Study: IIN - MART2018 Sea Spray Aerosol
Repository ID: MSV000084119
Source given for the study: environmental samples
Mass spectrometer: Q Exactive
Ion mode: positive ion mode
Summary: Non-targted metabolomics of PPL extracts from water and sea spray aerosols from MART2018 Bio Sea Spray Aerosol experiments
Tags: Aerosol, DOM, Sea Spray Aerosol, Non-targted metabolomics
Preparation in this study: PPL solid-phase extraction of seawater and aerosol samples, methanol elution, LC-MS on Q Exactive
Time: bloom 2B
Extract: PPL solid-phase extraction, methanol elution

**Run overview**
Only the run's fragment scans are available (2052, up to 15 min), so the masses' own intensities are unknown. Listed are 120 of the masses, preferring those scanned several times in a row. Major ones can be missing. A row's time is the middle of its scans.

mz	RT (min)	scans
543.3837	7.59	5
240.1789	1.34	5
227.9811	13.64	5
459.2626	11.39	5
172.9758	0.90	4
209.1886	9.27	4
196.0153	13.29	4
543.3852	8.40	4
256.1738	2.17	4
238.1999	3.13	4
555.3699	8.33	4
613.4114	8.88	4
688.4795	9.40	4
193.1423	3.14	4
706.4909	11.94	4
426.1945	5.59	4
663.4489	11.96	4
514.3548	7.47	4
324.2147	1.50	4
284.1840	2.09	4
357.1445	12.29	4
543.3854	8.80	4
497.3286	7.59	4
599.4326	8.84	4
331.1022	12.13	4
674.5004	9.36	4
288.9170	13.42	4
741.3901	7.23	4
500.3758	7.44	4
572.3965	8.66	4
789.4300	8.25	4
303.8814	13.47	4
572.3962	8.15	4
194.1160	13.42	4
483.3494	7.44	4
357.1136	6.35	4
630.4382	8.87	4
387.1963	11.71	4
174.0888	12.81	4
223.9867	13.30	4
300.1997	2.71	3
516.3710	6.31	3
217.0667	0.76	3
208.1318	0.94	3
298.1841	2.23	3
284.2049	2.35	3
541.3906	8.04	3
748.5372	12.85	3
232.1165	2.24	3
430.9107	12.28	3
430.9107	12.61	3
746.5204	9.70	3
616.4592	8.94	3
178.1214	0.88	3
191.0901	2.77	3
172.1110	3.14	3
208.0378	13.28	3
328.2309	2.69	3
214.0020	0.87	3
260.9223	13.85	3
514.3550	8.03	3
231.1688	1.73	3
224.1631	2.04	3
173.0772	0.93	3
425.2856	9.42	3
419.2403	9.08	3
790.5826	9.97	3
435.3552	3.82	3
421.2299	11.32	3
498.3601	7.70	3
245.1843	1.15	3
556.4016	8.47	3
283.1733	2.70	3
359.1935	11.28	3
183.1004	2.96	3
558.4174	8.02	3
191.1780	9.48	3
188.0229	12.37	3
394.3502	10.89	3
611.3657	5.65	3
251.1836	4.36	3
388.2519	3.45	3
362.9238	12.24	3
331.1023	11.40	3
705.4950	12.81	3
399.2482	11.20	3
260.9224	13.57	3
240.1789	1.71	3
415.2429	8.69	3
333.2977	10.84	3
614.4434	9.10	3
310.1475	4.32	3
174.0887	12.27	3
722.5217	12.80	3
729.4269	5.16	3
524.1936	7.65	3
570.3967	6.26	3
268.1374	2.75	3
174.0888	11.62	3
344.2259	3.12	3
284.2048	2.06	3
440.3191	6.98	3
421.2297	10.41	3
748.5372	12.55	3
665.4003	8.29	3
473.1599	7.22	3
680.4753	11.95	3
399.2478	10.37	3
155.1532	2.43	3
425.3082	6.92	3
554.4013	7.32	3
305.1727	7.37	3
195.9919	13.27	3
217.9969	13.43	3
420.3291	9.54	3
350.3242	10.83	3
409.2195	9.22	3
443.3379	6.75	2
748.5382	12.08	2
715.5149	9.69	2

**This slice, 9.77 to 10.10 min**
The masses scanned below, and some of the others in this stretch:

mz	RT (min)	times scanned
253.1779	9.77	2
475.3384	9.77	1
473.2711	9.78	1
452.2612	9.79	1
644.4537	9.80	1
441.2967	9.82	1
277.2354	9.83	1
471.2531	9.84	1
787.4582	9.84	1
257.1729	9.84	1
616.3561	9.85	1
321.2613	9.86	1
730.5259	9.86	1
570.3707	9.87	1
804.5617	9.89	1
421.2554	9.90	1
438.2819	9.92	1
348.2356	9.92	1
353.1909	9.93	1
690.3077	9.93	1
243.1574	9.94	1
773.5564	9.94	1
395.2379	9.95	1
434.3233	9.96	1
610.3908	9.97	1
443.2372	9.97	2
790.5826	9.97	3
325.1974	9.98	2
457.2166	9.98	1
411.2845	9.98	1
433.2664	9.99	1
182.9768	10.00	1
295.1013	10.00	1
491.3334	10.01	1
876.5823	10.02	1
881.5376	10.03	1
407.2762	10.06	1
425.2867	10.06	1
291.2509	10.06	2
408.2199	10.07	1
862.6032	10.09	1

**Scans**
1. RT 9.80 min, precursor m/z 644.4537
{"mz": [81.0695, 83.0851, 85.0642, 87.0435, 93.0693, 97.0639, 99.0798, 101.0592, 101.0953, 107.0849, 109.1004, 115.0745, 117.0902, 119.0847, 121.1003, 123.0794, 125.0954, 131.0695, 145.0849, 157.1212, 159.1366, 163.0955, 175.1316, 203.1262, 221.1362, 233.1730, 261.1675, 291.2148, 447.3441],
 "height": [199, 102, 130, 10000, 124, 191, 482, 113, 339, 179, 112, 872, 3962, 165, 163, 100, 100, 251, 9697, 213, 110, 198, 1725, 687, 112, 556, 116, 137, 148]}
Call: Ion C31H66NO12+, likely [M+NH4]+ of C31H62O12; structure open. Confidence 0.88.
Assigned peaks: 87.0435 C4H7O2+; 99.0798 C6H11O+; 115.0745 C6H11O2+; 117.0902 C6H13O2+; 145.0849 C7H13O3+; 175.1316 C9H19O3+; 203.1262 C10H19O4+; 233.1730 C12H25O4+

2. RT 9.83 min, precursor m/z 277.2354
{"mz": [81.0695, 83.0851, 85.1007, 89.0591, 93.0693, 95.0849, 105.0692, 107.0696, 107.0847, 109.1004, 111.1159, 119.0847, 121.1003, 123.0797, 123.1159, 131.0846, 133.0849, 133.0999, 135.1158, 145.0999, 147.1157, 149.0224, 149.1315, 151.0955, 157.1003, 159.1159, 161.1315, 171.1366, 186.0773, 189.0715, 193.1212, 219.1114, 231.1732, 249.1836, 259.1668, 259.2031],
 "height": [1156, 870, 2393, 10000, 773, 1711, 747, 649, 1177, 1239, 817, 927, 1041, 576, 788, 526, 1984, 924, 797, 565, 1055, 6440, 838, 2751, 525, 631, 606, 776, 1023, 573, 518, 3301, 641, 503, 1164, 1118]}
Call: [M+H]+ of C15H32O4; best candidate, uncertain: 2-[2-(2-nonoxyethoxy)ethoxy]ethanol, CCCCCCCCCOCCOCCOCCO. Confidence 0.62.
Ranked candidates for C15H32O4 [M+H]+: 2-[2-(2-nonoxyethoxy)ethoxy]ethanol, CCCCCCCCCOCCOCCOCCO: 62%; something else: 38%
Assigned peaks: 81.0695 C6H9+; 83.0851 C6H11+; 85.1007 C6H13+; 93.0693 C7H9+; 95.0849 C7H11+; 105.0692 C8H9+; 107.0696 C4H11O3+; 107.0847 C8H11+; 109.1004 C8H13+; 111.1159 C8H15+; 119.0847 C9H11+; 121.1003 C9H13+; 123.0797 C8H11O+; 123.1159 C9H15+; 133.0999 C10H13+; 135.1158 C10H15+; 147.1157 C11H15+; 149.1315 C11H17+; 151.0955 C6H15O4+; 161.1315 C12H17+

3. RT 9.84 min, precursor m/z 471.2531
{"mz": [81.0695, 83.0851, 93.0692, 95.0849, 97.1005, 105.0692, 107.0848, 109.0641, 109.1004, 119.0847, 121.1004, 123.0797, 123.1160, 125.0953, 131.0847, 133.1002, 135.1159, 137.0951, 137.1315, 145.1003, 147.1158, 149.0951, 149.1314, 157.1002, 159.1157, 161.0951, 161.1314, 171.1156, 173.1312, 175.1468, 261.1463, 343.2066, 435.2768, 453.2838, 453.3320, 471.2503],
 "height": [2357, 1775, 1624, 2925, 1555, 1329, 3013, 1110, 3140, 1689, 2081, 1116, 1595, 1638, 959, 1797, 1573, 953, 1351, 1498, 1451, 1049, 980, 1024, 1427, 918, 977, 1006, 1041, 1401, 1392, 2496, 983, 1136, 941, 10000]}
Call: Ion formula probably C20H35N6O7+. This spectrum alone may not be enough to confirm it. Confidence 0.73.
Assigned peaks: 81.0695 C6H9+; 83.0851 C6H11+; 93.0692 C7H9+; 95.0849 C7H11+; 97.1005 C7H13+; 105.0692 C8H9+; 107.0848 C8H11+; 109.0641 C7H9O+; 109.1004 C8H13+; 119.0847 C9H11+; 121.1004 C9H13+; 123.0797 C8H11O+; 123.1160 C9H15+; 125.0953 C8H13O+; 131.0847 C10H11+; 133.1002 C10H13+; 135.1159 C10H15+; 137.0951 C9H13O+; 137.1315 C10H17+; 145.1003 C11H13+; 147.1158 C11H15+; 149.0951 C10H13O+; 149.1314 C11H17+; 157.1002 C12H13+; 159.1157 C12H15+; 161.0951 C11H13O+; 161.1314 C12H17+; 171.1156 C13H15+; 173.1312 C13H17+; 175.1468 C13H19+; 261.1463 C16H21O3+; 343.2066 C14H27N6O4+; 471.2503 C20H35N6O7+ (precursor)

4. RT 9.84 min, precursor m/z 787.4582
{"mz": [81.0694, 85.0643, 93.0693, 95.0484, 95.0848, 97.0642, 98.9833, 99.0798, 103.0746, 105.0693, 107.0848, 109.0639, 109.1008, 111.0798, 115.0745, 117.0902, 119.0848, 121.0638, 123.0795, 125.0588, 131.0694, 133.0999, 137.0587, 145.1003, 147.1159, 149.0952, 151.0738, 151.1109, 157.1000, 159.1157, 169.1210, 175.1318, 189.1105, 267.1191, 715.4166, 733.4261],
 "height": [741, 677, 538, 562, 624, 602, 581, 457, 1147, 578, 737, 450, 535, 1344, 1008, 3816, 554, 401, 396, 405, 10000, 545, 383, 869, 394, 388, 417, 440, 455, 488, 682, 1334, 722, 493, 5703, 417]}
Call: Likely Okadaic acid, C=C1C(O)C2OC3(CCC(C=CC(C)C4CC(C)=CC5(OC(CC(C)(O)C(=O)O)CCC5O)O4)O3)CCC2OC1C(O)CC(C)C1OC2(CCCCO2)CCC1C or a close isomer (C44H68O13, [M+H-H2O]+). Confidence 0.90.
Ranked candidates for C44H68O13 [M+H-H2O]+: Okadaic acid, C=C1C(O)C2OC3(CCC(C=CC(C)C4CC(C)=CC5(OC(CC(C)(O)C(=O)O)CCC5O)O4)O3)CCC2OC1C(O)CC(C)C1OC2(CCCCO2)CCC1C: 19%; something else: 81%
Assigned peaks: 81.0694 C6H9+; 85.0643 C5H9O+; 93.0693 C7H9+; 95.0484 C6H7O+; 95.0848 C7H11+; 97.0642 C6H9O+; 99.0798 C6H11O+; 103.0746 C5H11O2+; 105.0693 C8H9+; 107.0848 C8H11+; 109.0639 C7H9O+; 109.1008 C8H13+; 111.0798 C7H11O+; 115.0745 C6H11O2+; 117.0902 C6H13O2+; 119.0848 C9H11+; 121.0638 C8H9O+; 125.0588 C7H9O2+; 131.0694 C6H11O3+; 133.0999 C10H13+; 145.1003 C11H13+; 151.0738 C9H11O2+; 151.1109 C10H15O+; 157.1000 C12H13+; 159.1157 C12H15+; 169.1210 C10H17O2+; 175.1318 C9H19O3+; 189.1105 C9H17O4+; 715.4166 C44H59O8+; 733.4261 C44H61O9+ (3 H2O lost)

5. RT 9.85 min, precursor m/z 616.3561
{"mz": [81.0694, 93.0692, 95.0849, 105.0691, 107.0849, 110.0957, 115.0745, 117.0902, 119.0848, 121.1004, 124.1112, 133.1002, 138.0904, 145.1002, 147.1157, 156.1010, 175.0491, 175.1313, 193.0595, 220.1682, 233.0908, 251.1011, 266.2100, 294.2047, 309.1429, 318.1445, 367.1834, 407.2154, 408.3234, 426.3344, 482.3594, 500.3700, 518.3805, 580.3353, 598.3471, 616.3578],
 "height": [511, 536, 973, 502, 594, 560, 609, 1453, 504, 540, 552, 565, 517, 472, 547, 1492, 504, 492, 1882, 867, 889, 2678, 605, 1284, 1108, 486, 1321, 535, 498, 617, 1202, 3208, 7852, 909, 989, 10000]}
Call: Ion C31H55NO9P+, likely [M+H]+ of C31H54NO9P; structure open. Another ion of the same compound would help confirm this. Confidence 0.72.
Assigned peaks: 81.0694 C6H9+; 93.0692 C7H9+; 95.0849 C7H11+; 105.0691 C8H9+; 107.0849 C8H11+; 110.0957 C7H12N+; 115.0745 C6H11O2+; 117.0902 C6H13O2+; 119.0848 C9H11+; 121.1004 C9H13+; 124.1112 C8H14N+; 133.1002 C10H13+; 138.0904 C8H12NO+; 145.1002 C11H13+; 147.1157 C11H15+; 156.1010 C8H14NO2+; 175.1313 C9H19O3+; 220.1682 C14H22NO+; 266.2100 C16H28NO2+; 294.2047 C17H28NO3+; 318.1445 C14H25NO5P+; 408.3234 C28H42NO+; 426.3344 C28H44NO2+; 518.3805 C31H52NO5+ (H3PO4 lost); 580.3353 C31H51NO7P+ (2 H2O lost); 598.3471 C31H53NO8P+ (H2O lost); 616.3578 C31H55NO9P+ (precursor)

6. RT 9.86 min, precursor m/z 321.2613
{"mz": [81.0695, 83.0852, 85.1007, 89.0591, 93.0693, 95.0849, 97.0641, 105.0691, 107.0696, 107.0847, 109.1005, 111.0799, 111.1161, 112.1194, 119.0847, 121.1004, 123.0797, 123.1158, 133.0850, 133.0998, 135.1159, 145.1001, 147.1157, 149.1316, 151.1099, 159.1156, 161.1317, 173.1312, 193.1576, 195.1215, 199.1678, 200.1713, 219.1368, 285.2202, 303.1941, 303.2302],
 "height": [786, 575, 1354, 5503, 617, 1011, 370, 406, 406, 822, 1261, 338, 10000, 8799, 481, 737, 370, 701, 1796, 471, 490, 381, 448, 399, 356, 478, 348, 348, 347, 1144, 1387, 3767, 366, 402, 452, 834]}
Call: Ion C17H37O5+, likely [M+H]+ of C17H36O5; structure open. Confidence 0.84. Likely class: Organooxygen compounds. A better scan would help confirm this.
Ranked candidates for C17H36O5 [M+H]+: 2-[2-[2-(2-nonoxyethoxy)ethoxy]ethoxy]ethanol, CCCCCCCCCOCCOCCOCCOCCO: 40%; 2-[2-[2-[2-(7-methyloctoxy)ethoxy]ethoxy]ethoxy]ethanol, CC(C)CCCCCCOCCOCCOCCOCCO: 3%; 2-[2-[2-[2-(2-methyloctoxy)ethoxy]ethoxy]ethoxy]ethanol, CCCCCCC(C)COCCOCCOCCOCCO: 3%; 2-[2-[2-[2-(3-methyloctoxy)ethoxy]ethoxy]ethoxy]ethanol, CCCCCC(C)CCOCCOCCOCCOCCO: 3%; 2-[2-[2-[2-(6-methyloctoxy)ethoxy]ethoxy]ethoxy]ethanol, CCC(C)CCCCCOCCOCCOCCOCCO: 3%; something else: 48%
Assigned peaks: 81.0695 C6H9+; 83.0852 C6H11+; 85.1007 C6H13+; 93.0693 C7H9+; 95.0849 C7H11+; 105.0691 C8H9+; 107.0696 C4H11O3+; 107.0847 C8H11+; 109.1005 C8H13+; 111.1161 C8H15+; 119.0847 C9H11+; 121.1004 C9H13+; 123.1158 C9H15+; 133.0998 C10H13+; 135.1159 C10H15+; 147.1157 C11H15+; 159.1156 C12H15+; 195.1215 C8H19O5+

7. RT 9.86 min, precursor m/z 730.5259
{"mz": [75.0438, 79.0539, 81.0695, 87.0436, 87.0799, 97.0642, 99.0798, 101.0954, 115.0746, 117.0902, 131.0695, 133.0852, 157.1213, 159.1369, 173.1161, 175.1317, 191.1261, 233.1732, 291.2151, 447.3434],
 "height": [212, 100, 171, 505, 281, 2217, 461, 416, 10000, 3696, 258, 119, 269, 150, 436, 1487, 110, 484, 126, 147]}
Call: Ion C36H76NO13+, likely [M+NH4]+ of C36H72O13; structure open. Confidence 0.77.
Ranked candidates for C36H72O13 [M+NH4]+: CC(O)COC(C)COC(C)COC(C)COC(C)COC(C)COC(C)COC(C)COC(C)COC(C)COC(C)COCC1CO1 (in silico): 11%; something else: 89%
Assigned peaks: 87.0436 C4H7O2+; 97.0642 C6H9O+; 99.0798 C6H11O+; 101.0954 C6H13O+; 115.0746 C6H11O2+; 117.0902 C6H13O2+; 173.1161 C9H17O3+; 175.1317 C9H19O3+; 233.1732 C12H25O4+

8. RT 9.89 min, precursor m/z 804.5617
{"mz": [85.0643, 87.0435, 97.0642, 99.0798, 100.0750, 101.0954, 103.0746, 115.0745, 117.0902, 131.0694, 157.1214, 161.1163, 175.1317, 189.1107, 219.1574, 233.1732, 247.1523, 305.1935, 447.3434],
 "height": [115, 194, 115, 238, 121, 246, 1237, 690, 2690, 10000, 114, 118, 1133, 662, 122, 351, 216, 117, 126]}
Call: Ion C39H82NO15+, likely [M+NH4]+ of C39H78O15; structure open. Confidence 0.77.
Ranked candidates for C39H78O15 [M+NH4]+: CC(O)COC(C)COC(C)COC(C)COC(C)COC(C)COC(C)COC(C)COC(C)COC(C)COC(C)COC(C)COC(C)C(=O)O (in silico): 7%; CC(O)COC(C)COC(C)COC(C)COC(C)COC(C)COC(C)COC(C)COC(C)COC(C)COC(C)COC(C)COCCC(=O)O: 6%; something else: 87%
Assigned peaks: 103.0746 C5H11O2+; 115.0745 C6H11O2+; 117.0902 C6H13O2+; 131.0694 C6H11O3+; 175.1317 C9H19O3+; 189.1107 C9H17O4+

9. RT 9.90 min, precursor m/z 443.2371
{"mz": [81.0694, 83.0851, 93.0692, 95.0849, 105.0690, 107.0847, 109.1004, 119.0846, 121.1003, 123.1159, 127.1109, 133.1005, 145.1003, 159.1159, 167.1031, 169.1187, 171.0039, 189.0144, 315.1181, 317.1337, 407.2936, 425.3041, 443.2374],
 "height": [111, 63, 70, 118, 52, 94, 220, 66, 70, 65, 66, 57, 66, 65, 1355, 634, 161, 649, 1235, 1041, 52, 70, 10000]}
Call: Ion C24H36NaO6+, likely [M+Na]+ of C24H36O6; structure open. Confidence 0.99.
Assigned peaks: 81.0694 C6H9+; 83.0851 C6H11+; 93.0692 C7H9+; 95.0849 C7H11+; 107.0847 C8H11+; 109.1004 C8H13+; 119.0846 C9H11+; 121.1003 C9H13+; 123.1159 C9H15+; 127.1109 C8H15O+; 133.1005 C10H13+; 145.1003 C11H13+; 159.1159 C12H15+; 167.1031 C8H16NaO2+; 169.1187 C8H18NaO2+; 189.0144 C8H6NaO4+; 315.1181 C16H20NaO5+; 317.1337 C16H22NaO5+; 443.2374 C24H36NaO6+ (precursor)

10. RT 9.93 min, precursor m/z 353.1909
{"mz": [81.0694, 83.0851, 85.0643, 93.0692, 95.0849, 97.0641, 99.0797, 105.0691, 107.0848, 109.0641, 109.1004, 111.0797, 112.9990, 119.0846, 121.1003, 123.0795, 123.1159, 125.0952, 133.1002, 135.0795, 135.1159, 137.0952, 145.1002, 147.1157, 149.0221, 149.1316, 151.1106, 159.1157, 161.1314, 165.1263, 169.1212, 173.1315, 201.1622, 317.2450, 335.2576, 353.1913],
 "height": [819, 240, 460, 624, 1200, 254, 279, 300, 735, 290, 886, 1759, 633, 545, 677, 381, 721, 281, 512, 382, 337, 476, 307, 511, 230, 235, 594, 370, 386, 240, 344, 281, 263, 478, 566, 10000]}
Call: Ion C17H30NaO6+, likely [M+Na]+ of C17H30O6; structure open. Another ion of the same compound would help confirm this. Confidence 0.78.
Assigned peaks: 81.0694 C6H9+; 83.0851 C6H11+; 85.0643 C5H9O+; 93.0692 C7H9+; 95.0849 C7H11+; 97.0641 C6H9O+; 99.0797 C6H11O+; 105.0691 C8H9+; 107.0848 C8H11+; 109.0641 C7H9O+; 109.1004 C8H13+; 111.0797 C7H11O+; 119.0846 C9H11+; 121.1003 C9H13+; 123.0795 C8H11O+; 123.1159 C9H15+; 125.0952 C8H13O+; 133.1002 C10H13+; 135.0795 C9H11O+; 135.1159 C10H15+; 137.0952 C9H13O+; 145.1002 C11H13+; 147.1157 C11H15+; 149.0221 C8H5O3+; 149.1316 C11H17+; 151.1106 C10H15O+; 159.1157 C12H15+; 161.1314 C12H17+; 165.1263 C11H17O+; 169.1212 C10H17O2+; 173.1315 C13H17+; 201.1622 C15H21+; 353.1913 C17H30NaO6+ (precursor)

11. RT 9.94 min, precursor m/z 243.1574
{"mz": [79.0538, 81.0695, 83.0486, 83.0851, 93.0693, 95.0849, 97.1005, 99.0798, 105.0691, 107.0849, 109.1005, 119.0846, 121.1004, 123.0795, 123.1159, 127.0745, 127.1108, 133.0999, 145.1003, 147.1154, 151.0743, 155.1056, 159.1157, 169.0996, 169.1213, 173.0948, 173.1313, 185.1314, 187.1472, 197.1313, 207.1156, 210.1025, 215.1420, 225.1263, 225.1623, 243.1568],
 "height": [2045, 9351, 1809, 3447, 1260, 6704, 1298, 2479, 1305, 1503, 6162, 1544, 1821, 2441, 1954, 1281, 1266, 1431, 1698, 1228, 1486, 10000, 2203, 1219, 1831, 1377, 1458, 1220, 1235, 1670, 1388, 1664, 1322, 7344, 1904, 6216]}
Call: Ion C13H23O4+, likely [M+H]+ of C13H22O4; structure open. Confidence 0.85.
Assigned peaks: 79.0538 C6H7+; 81.0695 C6H9+; 83.0486 C5H7O+; 83.0851 C6H11+; 93.0693 C7H9+; 95.0849 C7H11+; 97.1005 C7H13+; 99.0798 C6H11O+; 105.0691 C8H9+; 107.0849 C8H11+; 109.1005 C8H13+; 119.0846 C9H11+; 121.1004 C9H13+; 123.0795 C8H11O+; 123.1159 C9H15+; 127.0745 C7H11O2+; 127.1108 C8H15O+; 133.0999 C10H13+; 145.1003 C11H13+; 147.1154 C11H15+; 155.1056 C9H15O2+ (C4H8O2 lost); 159.1157 C12H15+; 169.1213 C10H17O2+ (C3H6O2 lost); 173.0948 C12H13O+; 243.1568 C13H23O4+ (precursor)

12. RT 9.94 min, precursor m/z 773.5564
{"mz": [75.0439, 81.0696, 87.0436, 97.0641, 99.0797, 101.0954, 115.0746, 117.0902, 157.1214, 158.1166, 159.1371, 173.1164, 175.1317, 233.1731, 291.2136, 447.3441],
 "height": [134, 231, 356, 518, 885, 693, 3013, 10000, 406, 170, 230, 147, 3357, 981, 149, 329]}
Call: [M+H]+ of C39H80O14; best candidate, uncertain: CC(O)COC(C)COC(C)COC(C)COC(C)COC(C)COC(C)COC(C)COC(C)COC(C)COC(C)COC(C)COC(C)CO. Confidence 0.65. Likely class: Organooxygen compounds.
Ranked candidates for C39H80O14 [M+H]+: CC(O)COC(C)COC(C)COC(C)COC(C)COC(C)COC(C)COC(C)COC(C)COC(C)COC(C)COC(C)COC(C)CO: 65%; something else: 35%
Assigned peaks: 97.0641 C6H9O+; 99.0797 C6H11O+; 101.0954 C6H13O+; 115.0746 C6H11O2+; 117.0902 C6H13O2+; 157.1214 C9H17O2+; 175.1317 C9H19O3+; 233.1731 C12H25O4+

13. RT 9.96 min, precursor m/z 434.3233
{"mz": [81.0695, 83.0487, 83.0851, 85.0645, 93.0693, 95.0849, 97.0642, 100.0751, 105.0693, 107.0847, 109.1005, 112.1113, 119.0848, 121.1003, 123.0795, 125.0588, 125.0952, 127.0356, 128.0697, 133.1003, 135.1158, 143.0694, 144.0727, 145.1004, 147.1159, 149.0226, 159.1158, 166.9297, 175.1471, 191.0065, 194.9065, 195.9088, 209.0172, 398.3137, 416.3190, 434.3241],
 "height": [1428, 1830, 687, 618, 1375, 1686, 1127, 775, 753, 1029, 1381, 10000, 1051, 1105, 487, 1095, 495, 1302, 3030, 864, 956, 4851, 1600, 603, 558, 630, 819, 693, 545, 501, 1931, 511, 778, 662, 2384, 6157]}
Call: Ranked ion formulas (unconfirmed): C26H44NO4+ 0.56. Under C26H44NO4+: fragments: 175.1471 C13H19+, 159.1158 C12H15+, 149.0226 C8H5O3+, 147.1159 C11H15+, 145.1004 C11H13+, 143.0694 C7H11O3+, 135.1158 C10H15+, 133.1003 C10H13+, 128.0697 C6H10NO2+, 125.0952 C8H13O+, 125.0588 C7H9O2+, 123.0795 C8H11O+, 121.1003 C9H13+, 119.0848 C9H11+, 112.1113 C7H14N+, 109.1005 C8H13+, 107.0847 C8H11+, 105.0693 C8H9+, 100.0751 C5H10NO+, 97.0642 C6H9O+, 95.0849 C7H11+, 93.0693 C7H9+, 85.0645 C5H9O+, 83.0851 C6H11+, 83.0487 C5H7O+, 81.0695 C6H9+. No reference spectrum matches.

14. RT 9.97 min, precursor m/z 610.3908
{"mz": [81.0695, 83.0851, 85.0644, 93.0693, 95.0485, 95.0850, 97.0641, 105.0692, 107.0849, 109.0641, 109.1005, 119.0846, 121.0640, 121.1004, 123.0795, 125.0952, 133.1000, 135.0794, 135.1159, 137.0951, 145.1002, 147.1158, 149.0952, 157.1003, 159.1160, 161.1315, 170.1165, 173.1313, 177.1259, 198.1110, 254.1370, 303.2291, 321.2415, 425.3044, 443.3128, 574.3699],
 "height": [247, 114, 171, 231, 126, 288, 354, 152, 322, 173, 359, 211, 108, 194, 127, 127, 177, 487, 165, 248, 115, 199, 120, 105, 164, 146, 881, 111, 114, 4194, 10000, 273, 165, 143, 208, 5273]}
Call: Mass differences fit 2 H2O to 574.3699. Ranked ion formulas (unconfirmed): C33H56NO9+ 0.81. Under C33H56NO9+: fragment formulas: 574.3699 C33H52NO7+, 254.1370 C13H20NO4+, 198.1110 C10H16NO3+, 170.1165 C9H16NO2+, 135.0794 C9H11O+. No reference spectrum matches.

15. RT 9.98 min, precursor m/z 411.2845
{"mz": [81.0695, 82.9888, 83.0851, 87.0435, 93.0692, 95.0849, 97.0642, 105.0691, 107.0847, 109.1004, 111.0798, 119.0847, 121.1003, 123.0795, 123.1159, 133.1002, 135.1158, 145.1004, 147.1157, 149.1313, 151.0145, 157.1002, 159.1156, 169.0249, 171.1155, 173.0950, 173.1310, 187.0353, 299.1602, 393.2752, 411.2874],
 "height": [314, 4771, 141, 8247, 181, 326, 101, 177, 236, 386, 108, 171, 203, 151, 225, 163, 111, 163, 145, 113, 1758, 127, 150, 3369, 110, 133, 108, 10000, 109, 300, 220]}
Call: Ranked ion formulas (unconfirmed): C20H44O6P+ 0.64; C25H40NaO3+ 0.12. The first would be C20H43O6P as [M+H]+. Under C20H44O6P+: fragment formulas: 187.0353 C4H12O6P+, 169.0249 C4H10O5P+, 151.0145 C4H8O4P+, 87.0435 C4H7O2+, 82.9888 H4O3P+. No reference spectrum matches.

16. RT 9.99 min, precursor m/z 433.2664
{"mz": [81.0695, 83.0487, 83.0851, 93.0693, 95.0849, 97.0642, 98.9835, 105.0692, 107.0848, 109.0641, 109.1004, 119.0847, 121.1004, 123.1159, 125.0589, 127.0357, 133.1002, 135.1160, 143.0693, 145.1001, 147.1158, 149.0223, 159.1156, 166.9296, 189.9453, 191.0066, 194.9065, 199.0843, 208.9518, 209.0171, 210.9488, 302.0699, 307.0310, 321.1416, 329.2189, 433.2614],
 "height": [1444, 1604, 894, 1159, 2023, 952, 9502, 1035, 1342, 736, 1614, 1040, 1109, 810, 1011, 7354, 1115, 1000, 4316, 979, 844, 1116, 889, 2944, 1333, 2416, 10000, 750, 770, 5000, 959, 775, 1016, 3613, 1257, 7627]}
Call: Fragments with one fitting formula: 159.1156 C12H15+, 147.1158 C11H15+, 145.1001 C11H13+, 143.0693 C7H11O3+, 135.1160 C10H15+, 133.1002 C10H13+, 125.0589 C7H9O2+, 123.1159 C9H15+, 121.1004 C9H13+, 119.0847 C9H11+, 109.1004 C8H13+, 109.0641 C7H9O+, 107.0848 C8H11+, 105.0692 C8H9+, 97.0642 C6H9O+, 95.0849 C7H11+, 93.0693 C7H9+, 83.0851 C6H11+, 83.0487 C5H7O+, 81.0695 C6H9+. No formula scored well. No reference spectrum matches.

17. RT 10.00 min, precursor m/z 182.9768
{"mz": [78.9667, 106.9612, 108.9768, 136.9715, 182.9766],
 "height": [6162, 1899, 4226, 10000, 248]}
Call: [M+H]+ of C4H6O4S2; best candidate, uncertain: 2-(carboxymethyldisulfanyl)acetic acid, O=C(O)CSSCC(=O)O. Confidence 0.56. Likely class: Carboxylic acids and derivatives.
Ranked candidates for C4H6O4S2 [M+H]+: 2-(carboxymethyldisulfanyl)acetic acid, O=C(O)CSSCC(=O)O: 56%; (2-sulfanylacetyl)sulfanyl 2-hydroxyacetate, O=C(CO)OSC(=O)CS: 3%; something else: 41%
Assigned peaks: 78.9667 CH3S2+; 106.9612 C2H3OS2+ (C2H4O3 lost); 108.9768 C2H5OS2+ (C2H2O3 lost); 136.9715 C3H5O2S2+ (CH2O2 lost); 182.9766 C4H7O4S2+ (precursor)

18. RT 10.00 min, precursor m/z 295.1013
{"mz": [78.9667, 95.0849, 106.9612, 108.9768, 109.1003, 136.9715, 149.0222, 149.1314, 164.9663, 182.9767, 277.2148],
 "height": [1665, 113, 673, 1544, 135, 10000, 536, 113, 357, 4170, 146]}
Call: Ion C12H23O4S2+, likely [M+H]+ of C12H22O4S2; structure open. Confidence 0.79. Likely class: Carboxylic acids and derivatives.
Assigned peaks: 78.9667 CH3S2+; 106.9612 C2H3OS2+; 108.9768 C2H5OS2+; 136.9715 C3H5O2S2+; 182.9767 C4H7O4S2+

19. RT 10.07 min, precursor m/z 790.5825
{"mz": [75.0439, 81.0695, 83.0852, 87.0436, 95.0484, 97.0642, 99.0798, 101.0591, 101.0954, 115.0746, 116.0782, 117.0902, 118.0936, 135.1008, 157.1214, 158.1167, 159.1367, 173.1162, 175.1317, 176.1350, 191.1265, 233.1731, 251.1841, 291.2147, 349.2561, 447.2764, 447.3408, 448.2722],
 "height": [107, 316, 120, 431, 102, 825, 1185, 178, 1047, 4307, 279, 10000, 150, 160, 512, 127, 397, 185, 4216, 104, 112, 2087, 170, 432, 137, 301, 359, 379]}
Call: Comes out with scan 12, and the two masses fit one molecule, C39H80O14, as [M+H]+ there and [M+NH4]+ here. Likely CC(O)COC(C)COC(C)COC(C)COC(C)COC(C)COC(C)COC(C)COC(C)COC(C)COC(C)COC(C)COC(C)CO (C39H80O14, [M+NH4]+). Confidence 0.76. Likely class: Organooxygen compounds.
Ranked candidates for C39H80O14 [M+NH4]+: CC(O)COC(C)COC(C)COC(C)COC(C)COC(C)COC(C)COC(C)COC(C)COC(C)COC(C)COC(C)COC(C)CO: 76%; something else: 24%
Assigned peaks: 87.0436 C4H7O2+; 97.0642 C6H9O+; 99.0798 C6H11O+; 101.0954 C6H13O+; 115.0746 C6H11O2+; 117.0902 C6H13O2+; 157.1214 C9H17O2+; 175.1317 C9H19O3+; 233.1731 C12H25O4+; 291.2147 C15H31O5+

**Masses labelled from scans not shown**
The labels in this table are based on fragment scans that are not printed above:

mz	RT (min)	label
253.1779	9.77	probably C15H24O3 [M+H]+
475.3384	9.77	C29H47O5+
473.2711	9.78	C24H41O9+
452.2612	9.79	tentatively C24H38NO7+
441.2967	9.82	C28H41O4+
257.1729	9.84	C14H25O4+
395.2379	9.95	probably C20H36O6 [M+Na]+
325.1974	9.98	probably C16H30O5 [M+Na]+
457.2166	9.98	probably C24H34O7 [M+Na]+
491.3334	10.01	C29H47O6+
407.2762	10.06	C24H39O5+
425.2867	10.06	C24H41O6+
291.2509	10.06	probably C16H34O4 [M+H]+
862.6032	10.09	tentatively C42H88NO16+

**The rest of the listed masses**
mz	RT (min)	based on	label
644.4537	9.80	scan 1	probably C31H62O12 [M+NH4]+
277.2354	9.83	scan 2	tentatively 2-[2-(2-nonoxyethoxy)ethoxy]ethanol, C15H32O4 [M+H]+, usually a lab contaminant
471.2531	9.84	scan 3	tentatively C20H35N6O7+
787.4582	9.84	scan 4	likely Okadaic acid or an isomer, C44H68O13 [M+H-H2O]+
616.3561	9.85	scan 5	probably C31H54NO9P [M+H]+
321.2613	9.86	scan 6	probably C17H36O5 [M+H]+
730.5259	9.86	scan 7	probably C36H72O13 [M+NH4]+
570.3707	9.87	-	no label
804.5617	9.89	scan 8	probably C39H78O15 [M+NH4]+
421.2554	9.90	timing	probably [M+H]+ of the molecule that gives 443.2372 (C24H36O6)
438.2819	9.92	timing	probably [M+NH4]+ of the molecule that gives 443.2372 (C24H36O6)
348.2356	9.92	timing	probably [M+NH4]+ of the molecule that gives 353.1909 (C17H30O6)
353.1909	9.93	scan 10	probably C17H30O6 [M+Na]+
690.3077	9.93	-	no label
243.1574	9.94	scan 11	probably C13H22O4 [M+H]+
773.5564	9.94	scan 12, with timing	probably [M+H]+ of the molecule that gives 790.5826 (C39H80O14), usually a lab contaminant
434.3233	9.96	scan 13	no label
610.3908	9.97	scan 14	no label
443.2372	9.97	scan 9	probably C24H36O6 [M+Na]+
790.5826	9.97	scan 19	likely CC(O)COC(C)COC(C)COC(C)COC(C)COC(C)COC(C)COC(C)COC(C)COC(C)COC(C)COC(C)COC(C)CO, C39H80O14 [M+NH4]+, usually a lab contaminant
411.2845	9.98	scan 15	no label
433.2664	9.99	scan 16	no label
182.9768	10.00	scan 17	tentatively 2-(carboxymethyldisulfanyl)acetic acid, C4H6O4S2 [M+H]+
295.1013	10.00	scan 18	probably C12H22O4S2 [M+H]+
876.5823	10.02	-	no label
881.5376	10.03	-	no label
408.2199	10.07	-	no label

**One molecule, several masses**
- At 9.93 min, 2 masses probably come from one molecule, C17H30O6: 353.1909 [M+Na]+ and 348.2356 [M+NH4]+.
- At 9.97 min, 3 masses probably come from one molecule, C24H36O6: 443.2372 [M+Na]+, 421.2554 [M+H]+ and 438.2819 [M+NH4]+.
- At 9.97 min, 2 masses probably come from one molecule, likely CC(O)COC(C)COC(C)COC(C)COC(C)COC(C)COC(C)COC(C)COC(C)COC(C)COC(C)COC(C)COC(C)CO (C39H80O14), usually a lab contaminant: 790.5826 [M+NH4]+ and 773.5564 [M+H]+.